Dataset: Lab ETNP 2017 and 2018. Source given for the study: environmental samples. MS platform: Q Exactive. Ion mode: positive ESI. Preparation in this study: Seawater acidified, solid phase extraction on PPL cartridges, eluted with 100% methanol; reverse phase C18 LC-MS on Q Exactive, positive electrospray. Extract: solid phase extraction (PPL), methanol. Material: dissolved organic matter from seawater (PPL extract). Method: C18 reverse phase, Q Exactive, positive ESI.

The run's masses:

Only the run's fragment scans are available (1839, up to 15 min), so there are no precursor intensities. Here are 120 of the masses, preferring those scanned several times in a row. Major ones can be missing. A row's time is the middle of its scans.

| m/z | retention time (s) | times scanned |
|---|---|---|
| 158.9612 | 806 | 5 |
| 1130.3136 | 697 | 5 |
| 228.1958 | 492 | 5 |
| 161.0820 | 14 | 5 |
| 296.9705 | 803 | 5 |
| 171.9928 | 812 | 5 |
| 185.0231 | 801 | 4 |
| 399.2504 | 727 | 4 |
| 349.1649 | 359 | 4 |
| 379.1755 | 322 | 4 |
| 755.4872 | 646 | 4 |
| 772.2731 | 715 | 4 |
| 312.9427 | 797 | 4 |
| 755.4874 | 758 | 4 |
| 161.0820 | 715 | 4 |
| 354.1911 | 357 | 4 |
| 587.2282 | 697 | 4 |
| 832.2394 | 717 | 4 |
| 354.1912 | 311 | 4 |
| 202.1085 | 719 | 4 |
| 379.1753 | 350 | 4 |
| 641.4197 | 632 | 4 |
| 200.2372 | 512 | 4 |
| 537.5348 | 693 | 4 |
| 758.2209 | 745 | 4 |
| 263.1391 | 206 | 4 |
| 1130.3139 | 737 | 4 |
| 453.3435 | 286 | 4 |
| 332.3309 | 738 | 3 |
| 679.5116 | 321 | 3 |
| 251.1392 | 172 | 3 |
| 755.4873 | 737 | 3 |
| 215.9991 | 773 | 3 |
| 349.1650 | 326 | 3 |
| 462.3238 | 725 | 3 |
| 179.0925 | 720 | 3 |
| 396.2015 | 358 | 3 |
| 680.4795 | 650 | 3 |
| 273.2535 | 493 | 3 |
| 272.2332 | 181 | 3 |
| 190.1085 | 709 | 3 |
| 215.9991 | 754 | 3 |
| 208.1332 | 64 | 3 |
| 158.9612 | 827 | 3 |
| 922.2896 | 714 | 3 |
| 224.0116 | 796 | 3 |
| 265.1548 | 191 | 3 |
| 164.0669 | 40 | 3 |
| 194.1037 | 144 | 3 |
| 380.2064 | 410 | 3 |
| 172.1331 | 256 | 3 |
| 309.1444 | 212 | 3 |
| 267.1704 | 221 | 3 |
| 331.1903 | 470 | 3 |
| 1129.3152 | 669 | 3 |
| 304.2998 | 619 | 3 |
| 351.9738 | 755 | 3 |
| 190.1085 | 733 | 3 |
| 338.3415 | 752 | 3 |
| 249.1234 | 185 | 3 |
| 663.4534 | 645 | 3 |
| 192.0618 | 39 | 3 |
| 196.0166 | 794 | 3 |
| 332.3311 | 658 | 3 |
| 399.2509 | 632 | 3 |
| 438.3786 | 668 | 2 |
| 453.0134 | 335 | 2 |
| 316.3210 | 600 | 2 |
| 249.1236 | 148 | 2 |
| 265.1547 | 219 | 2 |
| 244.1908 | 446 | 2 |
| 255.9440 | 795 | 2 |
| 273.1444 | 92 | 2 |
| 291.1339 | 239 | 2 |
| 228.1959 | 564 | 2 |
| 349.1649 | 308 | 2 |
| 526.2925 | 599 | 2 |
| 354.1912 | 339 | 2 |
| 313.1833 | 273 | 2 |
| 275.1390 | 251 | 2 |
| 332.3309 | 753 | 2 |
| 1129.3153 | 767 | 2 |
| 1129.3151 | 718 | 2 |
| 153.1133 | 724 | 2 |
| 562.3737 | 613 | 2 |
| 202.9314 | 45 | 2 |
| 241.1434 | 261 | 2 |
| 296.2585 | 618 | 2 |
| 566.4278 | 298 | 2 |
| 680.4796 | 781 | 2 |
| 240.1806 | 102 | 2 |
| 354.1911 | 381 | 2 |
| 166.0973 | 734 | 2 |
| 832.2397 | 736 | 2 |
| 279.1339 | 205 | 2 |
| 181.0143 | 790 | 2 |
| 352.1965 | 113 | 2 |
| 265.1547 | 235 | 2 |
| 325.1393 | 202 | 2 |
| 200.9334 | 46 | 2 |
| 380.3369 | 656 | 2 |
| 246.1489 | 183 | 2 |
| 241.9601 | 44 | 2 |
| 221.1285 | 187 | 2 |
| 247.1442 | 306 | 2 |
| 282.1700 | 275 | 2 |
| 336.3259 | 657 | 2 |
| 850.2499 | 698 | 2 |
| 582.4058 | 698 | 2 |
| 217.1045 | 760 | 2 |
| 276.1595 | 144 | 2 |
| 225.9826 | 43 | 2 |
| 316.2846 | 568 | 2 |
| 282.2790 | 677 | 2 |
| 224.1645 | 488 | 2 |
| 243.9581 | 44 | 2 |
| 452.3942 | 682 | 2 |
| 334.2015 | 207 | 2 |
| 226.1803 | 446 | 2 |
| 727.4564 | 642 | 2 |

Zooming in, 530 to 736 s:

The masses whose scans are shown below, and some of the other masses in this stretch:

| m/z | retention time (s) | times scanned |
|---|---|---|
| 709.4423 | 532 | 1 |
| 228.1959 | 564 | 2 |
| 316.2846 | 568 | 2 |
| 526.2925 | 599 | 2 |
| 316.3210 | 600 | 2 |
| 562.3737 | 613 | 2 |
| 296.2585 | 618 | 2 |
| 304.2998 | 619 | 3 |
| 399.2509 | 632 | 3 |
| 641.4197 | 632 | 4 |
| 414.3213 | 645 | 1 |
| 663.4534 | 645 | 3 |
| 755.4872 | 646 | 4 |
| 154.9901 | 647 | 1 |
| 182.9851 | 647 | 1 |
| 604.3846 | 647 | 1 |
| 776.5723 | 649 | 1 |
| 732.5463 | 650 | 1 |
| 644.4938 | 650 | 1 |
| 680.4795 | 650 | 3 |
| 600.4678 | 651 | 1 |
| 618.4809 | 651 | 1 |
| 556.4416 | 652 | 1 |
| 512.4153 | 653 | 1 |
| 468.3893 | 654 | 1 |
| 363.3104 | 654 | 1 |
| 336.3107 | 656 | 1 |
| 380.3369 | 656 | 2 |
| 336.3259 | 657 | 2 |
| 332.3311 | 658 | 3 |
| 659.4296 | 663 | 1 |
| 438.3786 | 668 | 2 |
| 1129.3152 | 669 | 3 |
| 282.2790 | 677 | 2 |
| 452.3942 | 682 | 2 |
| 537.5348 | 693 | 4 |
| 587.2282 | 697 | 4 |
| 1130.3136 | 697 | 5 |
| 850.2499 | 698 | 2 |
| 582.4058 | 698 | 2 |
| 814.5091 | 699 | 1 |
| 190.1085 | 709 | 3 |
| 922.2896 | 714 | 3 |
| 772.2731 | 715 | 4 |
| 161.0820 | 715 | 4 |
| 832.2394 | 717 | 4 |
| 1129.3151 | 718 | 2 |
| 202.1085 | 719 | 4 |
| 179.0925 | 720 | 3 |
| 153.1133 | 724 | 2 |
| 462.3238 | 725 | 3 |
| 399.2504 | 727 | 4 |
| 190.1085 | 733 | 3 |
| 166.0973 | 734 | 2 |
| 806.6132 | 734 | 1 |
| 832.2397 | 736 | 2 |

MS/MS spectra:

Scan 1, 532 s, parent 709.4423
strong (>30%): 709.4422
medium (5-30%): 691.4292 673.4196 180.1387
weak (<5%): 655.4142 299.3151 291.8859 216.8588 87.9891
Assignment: Best ion formula, uncertain: C41H61N2O8+.

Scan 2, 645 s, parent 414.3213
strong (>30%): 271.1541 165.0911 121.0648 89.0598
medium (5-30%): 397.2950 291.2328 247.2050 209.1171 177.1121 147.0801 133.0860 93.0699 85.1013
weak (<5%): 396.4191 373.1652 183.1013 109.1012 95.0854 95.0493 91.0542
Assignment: C23H44NO5+; most likely C23H40O5 as [M+NH4]+. No structure assigned. Confidence 1.00.
Peak assignments: 397.2950 = C23H41O5+; 271.1541 = C14H23O5+; 209.1171 = C12H17O3+; 183.1013 = C10H15O3+; 165.0911 = C10H13O2+; 147.0801 = C10H11O+; 121.0648 = C8H9O+; 93.0699 = C7H9+; 85.1013 = C6H13+

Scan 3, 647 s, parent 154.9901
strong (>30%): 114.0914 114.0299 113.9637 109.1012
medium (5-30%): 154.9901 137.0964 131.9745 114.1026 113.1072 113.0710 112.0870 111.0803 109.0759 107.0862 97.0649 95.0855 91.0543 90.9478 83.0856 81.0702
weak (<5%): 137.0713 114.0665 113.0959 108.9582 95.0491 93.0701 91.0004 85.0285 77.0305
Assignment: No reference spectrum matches. No formula scored well.

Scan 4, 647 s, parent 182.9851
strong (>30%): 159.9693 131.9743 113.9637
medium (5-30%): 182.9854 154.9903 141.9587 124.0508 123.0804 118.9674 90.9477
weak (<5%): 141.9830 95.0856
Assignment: Likely inorganic or metal-containing ion. Confidence 0.80.

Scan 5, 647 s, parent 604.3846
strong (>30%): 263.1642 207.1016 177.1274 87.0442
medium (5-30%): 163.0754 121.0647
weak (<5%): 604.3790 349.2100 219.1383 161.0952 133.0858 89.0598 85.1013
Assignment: Likely Cc1cc(CCC(=O)OCCOCCOCCOC(=O)CCc2cc(C)c(O)c(C(C)(C)C)c2)cc(C(C)(C)C)c1O (C34H50O8, [M+NH4]+). Confidence 0.84. Likely class: Benzene and substituted derivatives.
Peak assignments: 604.3790 = C34H54NO8+ precursor; 263.1642 = C16H23O3+ from *CCOC(=O)CCc1cc(C)c(O)c(C(C)(C)C)c1; 219.1383 = C14H19O2+ from *C(=O)CCc1cc(C)c(O)c(C(C)(C)C)c1; 207.1016 = C12H15O3+; 177.1274 = C12H17O+ from *Cc1cc(C)c(O)c(C(C)(C)C)c1; 163.0754 = C10H11O2+; 121.0647 = C8H9O+; 87.0442 = C4H7O2+
Structure candidates for C34H50O8 [M+NH4]+, most likely first: Cc1cc(CCC(=O)OCCOCCOCCOC(=O)CCc2cc(C)c(O)c(C(C)(C)C)c2)cc(C(C)(C)C)c1O, p=0.84; none of these, p=0.16

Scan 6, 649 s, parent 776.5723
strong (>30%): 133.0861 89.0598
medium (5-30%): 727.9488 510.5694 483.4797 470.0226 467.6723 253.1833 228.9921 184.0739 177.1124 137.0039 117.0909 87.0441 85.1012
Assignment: C38H82NO14+; most likely C38H78O14 as [M+NH4]+. No structure assigned. Confidence 0.87. Likely class: Organooxygen compounds.
Peak assignments: 177.1124 = C8H17O4+; 133.0861 = C6H13O3+; 117.0909 = C6H13O2+; 89.0598 = C4H9O2+; 87.0441 = C4H7O2+; 85.1012 = C6H13+

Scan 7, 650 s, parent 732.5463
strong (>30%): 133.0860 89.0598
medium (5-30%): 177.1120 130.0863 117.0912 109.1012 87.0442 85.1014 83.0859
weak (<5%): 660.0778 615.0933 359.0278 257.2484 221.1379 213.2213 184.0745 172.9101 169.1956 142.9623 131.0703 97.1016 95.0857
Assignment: Tentatively CCCCCCCCCCCCOCCOCCOCCOCCOCCOCCOCCOCCOCCOCCOCCOCCO or a related isomer (C36H74O13, [M+NH4]+). Confidence 0.53. Likely class: Organooxygen compounds.
Peak assignments: 221.1379 = C10H21O5+; 213.2213 = C14H29O+; 177.1120 = C8H17O4+; 133.0860 = C6H13O3+; 117.0912 = C6H13O2+; 109.1012 = C8H13+; 97.1016 = C7H13+; 95.0857 = C7H11+; 89.0598 = C4H9O2+; 87.0442 = C4H7O2+; 85.1014 = C6H13+; 83.0859 = C6H11+

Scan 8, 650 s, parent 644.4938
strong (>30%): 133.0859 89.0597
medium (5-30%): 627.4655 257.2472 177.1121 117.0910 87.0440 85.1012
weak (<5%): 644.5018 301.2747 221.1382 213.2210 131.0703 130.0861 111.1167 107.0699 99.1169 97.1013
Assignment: Tentatively CCCCCCCCCCCCOCCOCCOCCOCCOCCOCCOCCOCCOCCOCCO or a related isomer (C32H66O11, [M+NH4]+). Confidence 0.51. Likely class: Organooxygen compounds.
Peak assignments: 644.5018 = C32H70NO11+ precursor; 257.2472 = C16H33O2+; 177.1121 = C8H17O4+; 133.0859 = C6H13O3+; 117.0910 = C6H13O2+; 97.1013 = C7H13+; 89.0597 = C4H9O2+; 87.0440 = C4H7O2+; 85.1012 = C6H13+

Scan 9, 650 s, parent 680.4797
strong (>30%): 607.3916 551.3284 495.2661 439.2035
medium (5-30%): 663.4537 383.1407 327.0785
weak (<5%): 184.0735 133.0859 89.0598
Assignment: Likely Tris(2,4-di-tert-butylphenyl)phosphate, CC(C)(C)c1ccc(OP(=O)(Oc2ccc(C(C)(C)C)cc2C(C)(C)C)Oc2ccc(C(C)(C)C)cc2C(C)(C)C)c(C(C)(C)C)c1 (C42H63O4P, [M+NH4]+). Confidence 0.84. Likely class: Organic phosphoric acids and derivatives.
Peak assignments: 663.4537 = C42H64O4P+; 607.3916 = C38H56O4P+; 551.3284 = C34H48O4P+; 495.2661 = C30H40O4P+; 439.2035 = C26H32O4P+; 383.1407 = C22H24O4P+; 327.0785 = C18H16O4P+
Structure candidates for C42H63O4P [M+NH4]+, most likely first: Tris(2,4-di-tert-butylphenyl)phosphate, CC(C)(C)c1ccc(OP(=O)(Oc2ccc(C(C)(C)C)cc2C(C)(C)C)Oc2ccc(C(C)(C)C)cc2C(C)(C)C)c(C(C)(C)C)c1, p=0.84; none of these, p=0.16

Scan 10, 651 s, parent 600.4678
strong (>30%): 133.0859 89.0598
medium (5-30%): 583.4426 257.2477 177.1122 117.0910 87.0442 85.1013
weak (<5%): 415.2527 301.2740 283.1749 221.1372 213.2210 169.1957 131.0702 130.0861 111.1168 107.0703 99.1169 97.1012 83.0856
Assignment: Tentatively CCCCCCCCCCOCC(C)OCC(C)OCCOCCOCCOCCOCCOCCOCCO or a related isomer (C30H62O10, [M+NH4]+). Confidence 0.50. Likely class: Organooxygen compounds.
Peak assignments: 583.4426 = C30H63O10+; 301.2740 = C18H37O3+; 257.2477 = C16H33O2+; 177.1122 = C8H17O4+; 133.0859 = C6H13O3+; 117.0910 = C6H13O2+; 97.1012 = C7H13+; 89.0598 = C4H9O2+; 87.0442 = C4H7O2+; 85.1013 = C6H13+

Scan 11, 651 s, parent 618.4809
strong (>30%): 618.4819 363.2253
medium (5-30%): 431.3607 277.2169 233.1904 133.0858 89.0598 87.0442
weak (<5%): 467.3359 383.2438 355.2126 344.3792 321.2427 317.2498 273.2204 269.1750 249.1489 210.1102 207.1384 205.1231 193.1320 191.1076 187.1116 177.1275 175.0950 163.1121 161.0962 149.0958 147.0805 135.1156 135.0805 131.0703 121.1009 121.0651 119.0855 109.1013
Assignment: Best ion formula, uncertain: C30H68NO11+. This ion alone may not settle the call.

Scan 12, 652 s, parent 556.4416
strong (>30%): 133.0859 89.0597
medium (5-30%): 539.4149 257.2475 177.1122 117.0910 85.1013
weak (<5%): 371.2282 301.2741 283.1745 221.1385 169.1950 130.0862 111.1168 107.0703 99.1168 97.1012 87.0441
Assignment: Tentatively Octaethylene glycol monododecyl ether, CCCCCCCCCCCCOCCOCCOCCOCCOCCOCCOCCOCCO or a related isomer (C28H58O9, [M+NH4]+). Confidence 0.58. Likely class: Organooxygen compounds.
Peak assignments: 539.4149 = C28H59O9+; 371.2282 = C16H35O9+; 257.2475 = C16H33O2+; 177.1122 = C8H17O4+; 133.0859 = C6H13O3+; 117.0910 = C6H13O2+; 89.0597 = C4H9O2+; 87.0441 = C4H7O2+; 85.1013 = C6H13+

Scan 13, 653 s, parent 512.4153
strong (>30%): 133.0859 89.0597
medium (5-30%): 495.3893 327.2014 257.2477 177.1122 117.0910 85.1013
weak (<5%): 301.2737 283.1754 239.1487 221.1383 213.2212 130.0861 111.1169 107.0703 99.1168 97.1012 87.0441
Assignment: Likely Dodecylheptaglycol, CCCCCCCCCCCCOCCOCCOCCOCCOCCOCCOCCO or a close isomer (C26H54O8, [M+NH4]+). Confidence 0.70. Likely class: Organooxygen compounds.
Peak assignments: 495.3893 = C26H55O8+; 327.2014 = C14H31O8+; 257.2477 = C16H33O2+; 177.1122 = C8H17O4+; 133.0859 = C6H13O3+; 117.0910 = C6H13O2+; 97.1012 = C7H13+; 89.0597 = C4H9O2+; 85.1013 = C6H13+

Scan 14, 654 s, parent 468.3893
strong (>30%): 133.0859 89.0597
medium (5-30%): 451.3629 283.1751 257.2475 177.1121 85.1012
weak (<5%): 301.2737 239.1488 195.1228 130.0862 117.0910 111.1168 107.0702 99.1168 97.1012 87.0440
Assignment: C24H54NO7+; most likely C24H50O7 as [M+NH4]+. No structure assigned. Confidence 0.82. Likely class: Organooxygen compounds.
Peak assignments: 451.3629 = C24H51O7+; 283.1751 = C12H27O7+; 257.2475 = C16H33O2+; 85.1012 = C6H13+
Structure candidates for C24H50O7 [M+NH4]+, most likely first: Hexaethylene glycol monododecyl ether, CCCCCCCCCCCCOCCOCCOCCOCCOCCOCCO, p=0.38; CCCCCCCCCCC(C)OCCOCCOCCOCCOCCOCCO (in silico), p=0.05; none of these, p=0.57

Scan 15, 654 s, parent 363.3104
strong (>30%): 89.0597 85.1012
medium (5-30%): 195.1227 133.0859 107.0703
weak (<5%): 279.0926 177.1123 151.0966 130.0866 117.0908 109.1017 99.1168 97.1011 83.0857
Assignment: Tentatively 3,6,9,12-Tetraoxatetracosan-1-ol, CCCCCCCCCCCCOCCOCCOCCOCCO or a related isomer (C20H42O5, [M+H]+). Confidence 0.57. Likely class: Organooxygen compounds.
Peak assignments: 195.1227 = C8H19O5+; 107.0703 = C4H11O3+; 85.1012 = C6H13+
Structure candidates for C20H42O5 [M+H]+, most likely first: 3,6,9,12-Tetraoxatetracosan-1-ol, CCCCCCCCCCCCOCCOCCOCCOCCO, p=0.30; 2-[2-[2-[2-(3-methylundecoxy)ethoxy]ethoxy]ethoxy]ethanol, CCCCCCCCC(C)CCOCCOCCOCCOCCO, p=0.03; none of these, p=0.67

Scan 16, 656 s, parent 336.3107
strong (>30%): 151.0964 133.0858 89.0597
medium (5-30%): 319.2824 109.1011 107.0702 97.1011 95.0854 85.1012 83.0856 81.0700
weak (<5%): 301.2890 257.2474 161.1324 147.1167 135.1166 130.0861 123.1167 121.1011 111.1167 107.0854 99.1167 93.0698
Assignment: Likely Triethylene Glycol Monododecyl Ether, CCCCCCCCCCCCOCCOCCOCCO or a close isomer (C18H38O4, [M+NH4]+). Confidence 0.78. Likely class: Organooxygen compounds.
Peak assignments: 151.0964 = C6H15O4+; 121.1011 = C9H13+; 109.1011 = C8H13+; 107.0702 = C4H11O3+; 97.1011 = C7H13+; 95.0854 = C7H11+; 85.1012 = C6H13+; 83.0856 = C6H11+; 81.0700 = C6H9+

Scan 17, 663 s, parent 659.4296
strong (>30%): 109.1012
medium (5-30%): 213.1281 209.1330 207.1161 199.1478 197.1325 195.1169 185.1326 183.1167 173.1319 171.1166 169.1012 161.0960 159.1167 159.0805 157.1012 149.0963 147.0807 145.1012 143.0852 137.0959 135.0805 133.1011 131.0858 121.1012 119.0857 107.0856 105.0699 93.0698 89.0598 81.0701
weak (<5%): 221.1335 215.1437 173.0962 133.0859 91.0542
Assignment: [M+H]+ of Fucoxanthin (C42H58O6); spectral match. CC(=O)OC1CC(C)(C)C(=C=CC(C)=CC=CC(C)=CC=CC=C(C)C=CC=C(C)C(=O)CC23OC2(C)CC(O)CC3(C)C)C(C)(O)C1. (Lipids and lipid-like molecules > Prenol lipids).
Peak assignments: 221.1335 = C17H17+; 215.1437 = C15H19O+; 213.1281 = C15H17O+; 209.1330 = C16H17+; 207.1161 = C16H15+; 199.1478 = C15H19+; 197.1325 = C15H17+; 195.1169 = C15H15+; 185.1326 = C14H17+; 183.1167 = C14H15+; 173.1319 = C13H17+; 173.0962 = C12H13O+; 171.1166 = C13H15+; 169.1012 = C13H13+; 161.0960 = C11H13O+; 159.1167 = C12H15+; 159.0805 = C11H11O+; 157.1012 = C12H13+; 149.0963 = C10H13O+; 147.0807 = C10H11O+; 145.1012 = C11H13+; 143.0852 = C11H11+; 137.0959 = C9H13O+; 135.0805 = C9H11O+; 133.1011 = C10H13+; 131.0858 = C10H11+; 121.1012 = C9H13+; 119.0857 = C9H11+; 109.1012 = C8H13+; 107.0856 = C8H11+; 105.0699 = C8H9+; 93.0698 = C7H9+; 91.0542 = C7H7+; 81.0701 = C6H9+

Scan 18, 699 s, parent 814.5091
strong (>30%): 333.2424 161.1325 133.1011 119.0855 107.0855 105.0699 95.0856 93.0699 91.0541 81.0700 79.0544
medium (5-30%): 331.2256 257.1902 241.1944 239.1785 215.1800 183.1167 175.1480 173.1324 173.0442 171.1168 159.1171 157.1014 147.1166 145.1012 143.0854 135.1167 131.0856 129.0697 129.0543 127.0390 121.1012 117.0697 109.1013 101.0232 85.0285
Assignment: Best ion formula, uncertain: C46H72NO11+. Confidence 0.80.
Peak assignments: 333.2424 = C21H33O3+; 257.1902 = C18H25O+; 241.1944 = C18H25+; 239.1785 = C18H23+; 215.1800 = C16H23+; 183.1167 = C14H15+; 175.1480 = C13H19+; 173.1324 = C13H17+; 173.0442 = C7H9O5+; 171.1168 = C13H15+; 161.1325 = C12H17+; 159.1171 = C12H15+; 157.1014 = C12H13+; 147.1166 = C11H15+; 145.1012 = C11H13+; 143.0854 = C11H11+; 135.1167 = C10H15+; 133.1011 = C10H13+; 131.0856 = C10H11+; 129.0697 = C10H9+; 129.0543 = C6H9O3+; 127.0390 = C6H7O3+; 121.1012 = C9H13+; 119.0855 = C9H11+; 117.0697 = C9H9+; 109.1013 = C8H13+; 107.0855 = C8H11+; 105.0699 = C8H9+; 101.0232 = C4H5O3+; 95.0856 = C7H11+; 93.0699 = C7H9+; 91.0541 = C7H7+; 85.0285 = C4H5O2+; 81.0700 = C6H9+; 79.0544 = C6H7+

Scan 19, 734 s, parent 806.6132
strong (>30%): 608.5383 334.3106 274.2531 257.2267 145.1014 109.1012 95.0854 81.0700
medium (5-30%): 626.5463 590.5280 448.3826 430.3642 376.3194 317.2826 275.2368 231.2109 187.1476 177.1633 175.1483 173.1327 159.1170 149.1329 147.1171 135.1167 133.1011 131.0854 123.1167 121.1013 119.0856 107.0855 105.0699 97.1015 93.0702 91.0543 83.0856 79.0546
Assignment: Tentatively the lipid HexCer 41:5;O3 (C47H83NO9, [M+H]+). Confidence 0.69.
Peak assignments: 590.5280 = C38H70O4+•; 334.3106 = C22H40NO+; 275.2368 = C19H31O+; 274.2531 = C19H32N+; 257.2267 = C19H29+; 231.2109 = C17H27+; 187.1476 = C14H19+; 177.1633 = C13H21+; 175.1483 = C13H19+; 173.1327 = C13H17+; 159.1170 = C12H15+; 149.1329 = C11H17+; 147.1171 = C11H15+; 145.1014 = C11H13+; 135.1167 = C10H15+; 133.1011 = C10H13+; 131.0854 = C10H11+; 123.1167 = C9H15+; 121.1013 = C9H13+; 119.0856 = C9H11+; 109.1012 = C8H13+; 107.0855 = C8H11+; 105.0699 = C8H9+; 97.1015 = C7H13+; 95.0854 = C7H11+; 93.0702 = C7H9+; 91.0543 = C7H7+; 83.0856 = C6H11+; 81.0700 = C6H9+; 79.0546 = C6H7+

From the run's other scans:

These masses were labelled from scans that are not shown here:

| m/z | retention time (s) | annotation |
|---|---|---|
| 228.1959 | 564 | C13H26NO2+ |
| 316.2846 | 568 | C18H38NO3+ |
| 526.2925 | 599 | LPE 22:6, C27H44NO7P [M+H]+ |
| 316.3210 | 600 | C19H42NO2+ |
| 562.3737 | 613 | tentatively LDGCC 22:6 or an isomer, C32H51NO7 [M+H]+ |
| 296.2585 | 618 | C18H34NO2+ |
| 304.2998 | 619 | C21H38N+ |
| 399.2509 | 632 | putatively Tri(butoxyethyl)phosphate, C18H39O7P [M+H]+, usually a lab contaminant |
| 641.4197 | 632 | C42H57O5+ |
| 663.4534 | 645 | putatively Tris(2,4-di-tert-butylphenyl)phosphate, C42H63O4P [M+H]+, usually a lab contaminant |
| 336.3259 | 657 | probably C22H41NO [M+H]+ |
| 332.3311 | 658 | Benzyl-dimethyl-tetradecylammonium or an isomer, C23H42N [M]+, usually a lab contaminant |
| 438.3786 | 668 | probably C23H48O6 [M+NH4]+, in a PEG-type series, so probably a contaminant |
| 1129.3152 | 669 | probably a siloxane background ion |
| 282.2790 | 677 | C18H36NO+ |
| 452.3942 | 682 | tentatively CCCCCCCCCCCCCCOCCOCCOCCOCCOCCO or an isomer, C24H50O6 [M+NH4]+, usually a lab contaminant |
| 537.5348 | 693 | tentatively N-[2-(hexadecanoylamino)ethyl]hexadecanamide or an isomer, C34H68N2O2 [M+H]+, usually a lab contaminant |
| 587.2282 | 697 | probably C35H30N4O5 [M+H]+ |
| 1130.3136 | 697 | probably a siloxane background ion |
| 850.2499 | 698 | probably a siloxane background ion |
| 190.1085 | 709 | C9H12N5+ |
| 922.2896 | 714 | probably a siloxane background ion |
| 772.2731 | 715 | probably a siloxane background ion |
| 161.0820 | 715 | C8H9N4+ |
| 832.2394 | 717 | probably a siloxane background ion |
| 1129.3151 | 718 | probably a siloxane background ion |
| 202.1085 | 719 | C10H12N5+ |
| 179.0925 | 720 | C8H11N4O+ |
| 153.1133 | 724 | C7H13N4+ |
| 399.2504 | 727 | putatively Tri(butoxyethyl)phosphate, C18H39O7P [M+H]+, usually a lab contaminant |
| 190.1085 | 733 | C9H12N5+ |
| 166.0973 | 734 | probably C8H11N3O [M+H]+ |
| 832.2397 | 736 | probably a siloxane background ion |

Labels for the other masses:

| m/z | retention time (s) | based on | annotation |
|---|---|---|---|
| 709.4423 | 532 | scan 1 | tentatively C41H61N2O8+ |
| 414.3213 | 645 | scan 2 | probably C23H40O5 [M+NH4]+, in a PEG-type series, so probably a contaminant |
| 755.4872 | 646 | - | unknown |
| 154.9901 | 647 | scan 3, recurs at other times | unknown (perhaps background, or a peak's tail) |
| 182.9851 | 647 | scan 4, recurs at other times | probably an inorganic or metal-containing ion (perhaps background, or a peak's tail) |
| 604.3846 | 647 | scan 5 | likely Cc1cc(CCC(=O)OCCOCCOCCOC(=O)CCc2cc(C)c(O)c(C(C)(C)C)c2)cc(C(C)(C)C)c1O, C34H50O8 [M+NH4]+, usually a lab contaminant |
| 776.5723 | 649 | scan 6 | probably C38H78O14 [M+NH4]+, in a PEG-type series, so probably a contaminant |
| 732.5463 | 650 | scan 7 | tentatively CCCCCCCCCCCCOCCOCCOCCOCCOCCOCCOCCOCCOCCOCCOCCOCCO or an isomer, C36H74O13 [M+NH4]+, usually a lab contaminant |
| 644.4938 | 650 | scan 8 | tentatively CCCCCCCCCCCCOCCOCCOCCOCCOCCOCCOCCOCCOCCOCCO or an isomer, C32H66O11 [M+NH4]+, usually a lab contaminant |
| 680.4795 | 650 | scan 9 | likely Tris(2,4-di-tert-butylphenyl)phosphate, C42H63O4P [M+NH4]+, usually a lab contaminant |
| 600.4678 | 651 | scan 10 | tentatively CCCCCCCCCCOCC(C)OCC(C)OCCOCCOCCOCCOCCOCCOCCO or an isomer, C30H62O10 [M+NH4]+, usually a lab contaminant |
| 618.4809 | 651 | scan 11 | tentatively C30H68NO11+ |
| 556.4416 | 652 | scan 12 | tentatively Octaethylene glycol monododecyl ether or an isomer, C28H58O9 [M+NH4]+, usually a lab contaminant |
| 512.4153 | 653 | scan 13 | likely Dodecylheptaglycol or an isomer, C26H54O8 [M+NH4]+, usually a lab contaminant |
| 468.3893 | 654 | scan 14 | probably C24H50O7 [M+NH4]+, in a PEG-type series, so probably a contaminant |
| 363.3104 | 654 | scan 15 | tentatively 3,6,9,12-Tetraoxatetracosan-1-ol or an isomer, C20H42O5 [M+H]+, usually a lab contaminant |
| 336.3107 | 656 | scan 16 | likely Triethylene Glycol Monododecyl Ether or an isomer, C18H38O4 [M+NH4]+, usually a lab contaminant |
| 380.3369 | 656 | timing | probably [M+NH4]+ of the molecule that gives 363.3104 (tentatively 3,6,9,12-Tetraoxatetracosan-1-ol or an isomer), usually a lab contaminant |
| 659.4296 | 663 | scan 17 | putatively Fucoxanthin, C42H58O6 [M+H]+ |
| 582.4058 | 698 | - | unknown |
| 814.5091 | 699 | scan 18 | tentatively C46H72NO11+ |
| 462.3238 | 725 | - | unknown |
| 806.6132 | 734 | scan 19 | tentatively HexCer 41:5;O3, C47H83NO9 [M+H]+ |

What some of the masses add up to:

- At 654 s, 2 masses probably come from one molecule, tentatively 3,6,9,12-Tetraoxatetracosan-1-ol or an isomer (C20H42O5), usually a lab contaminant: 363.3104 [M+H]+ and 380.3369 [M+NH4]+.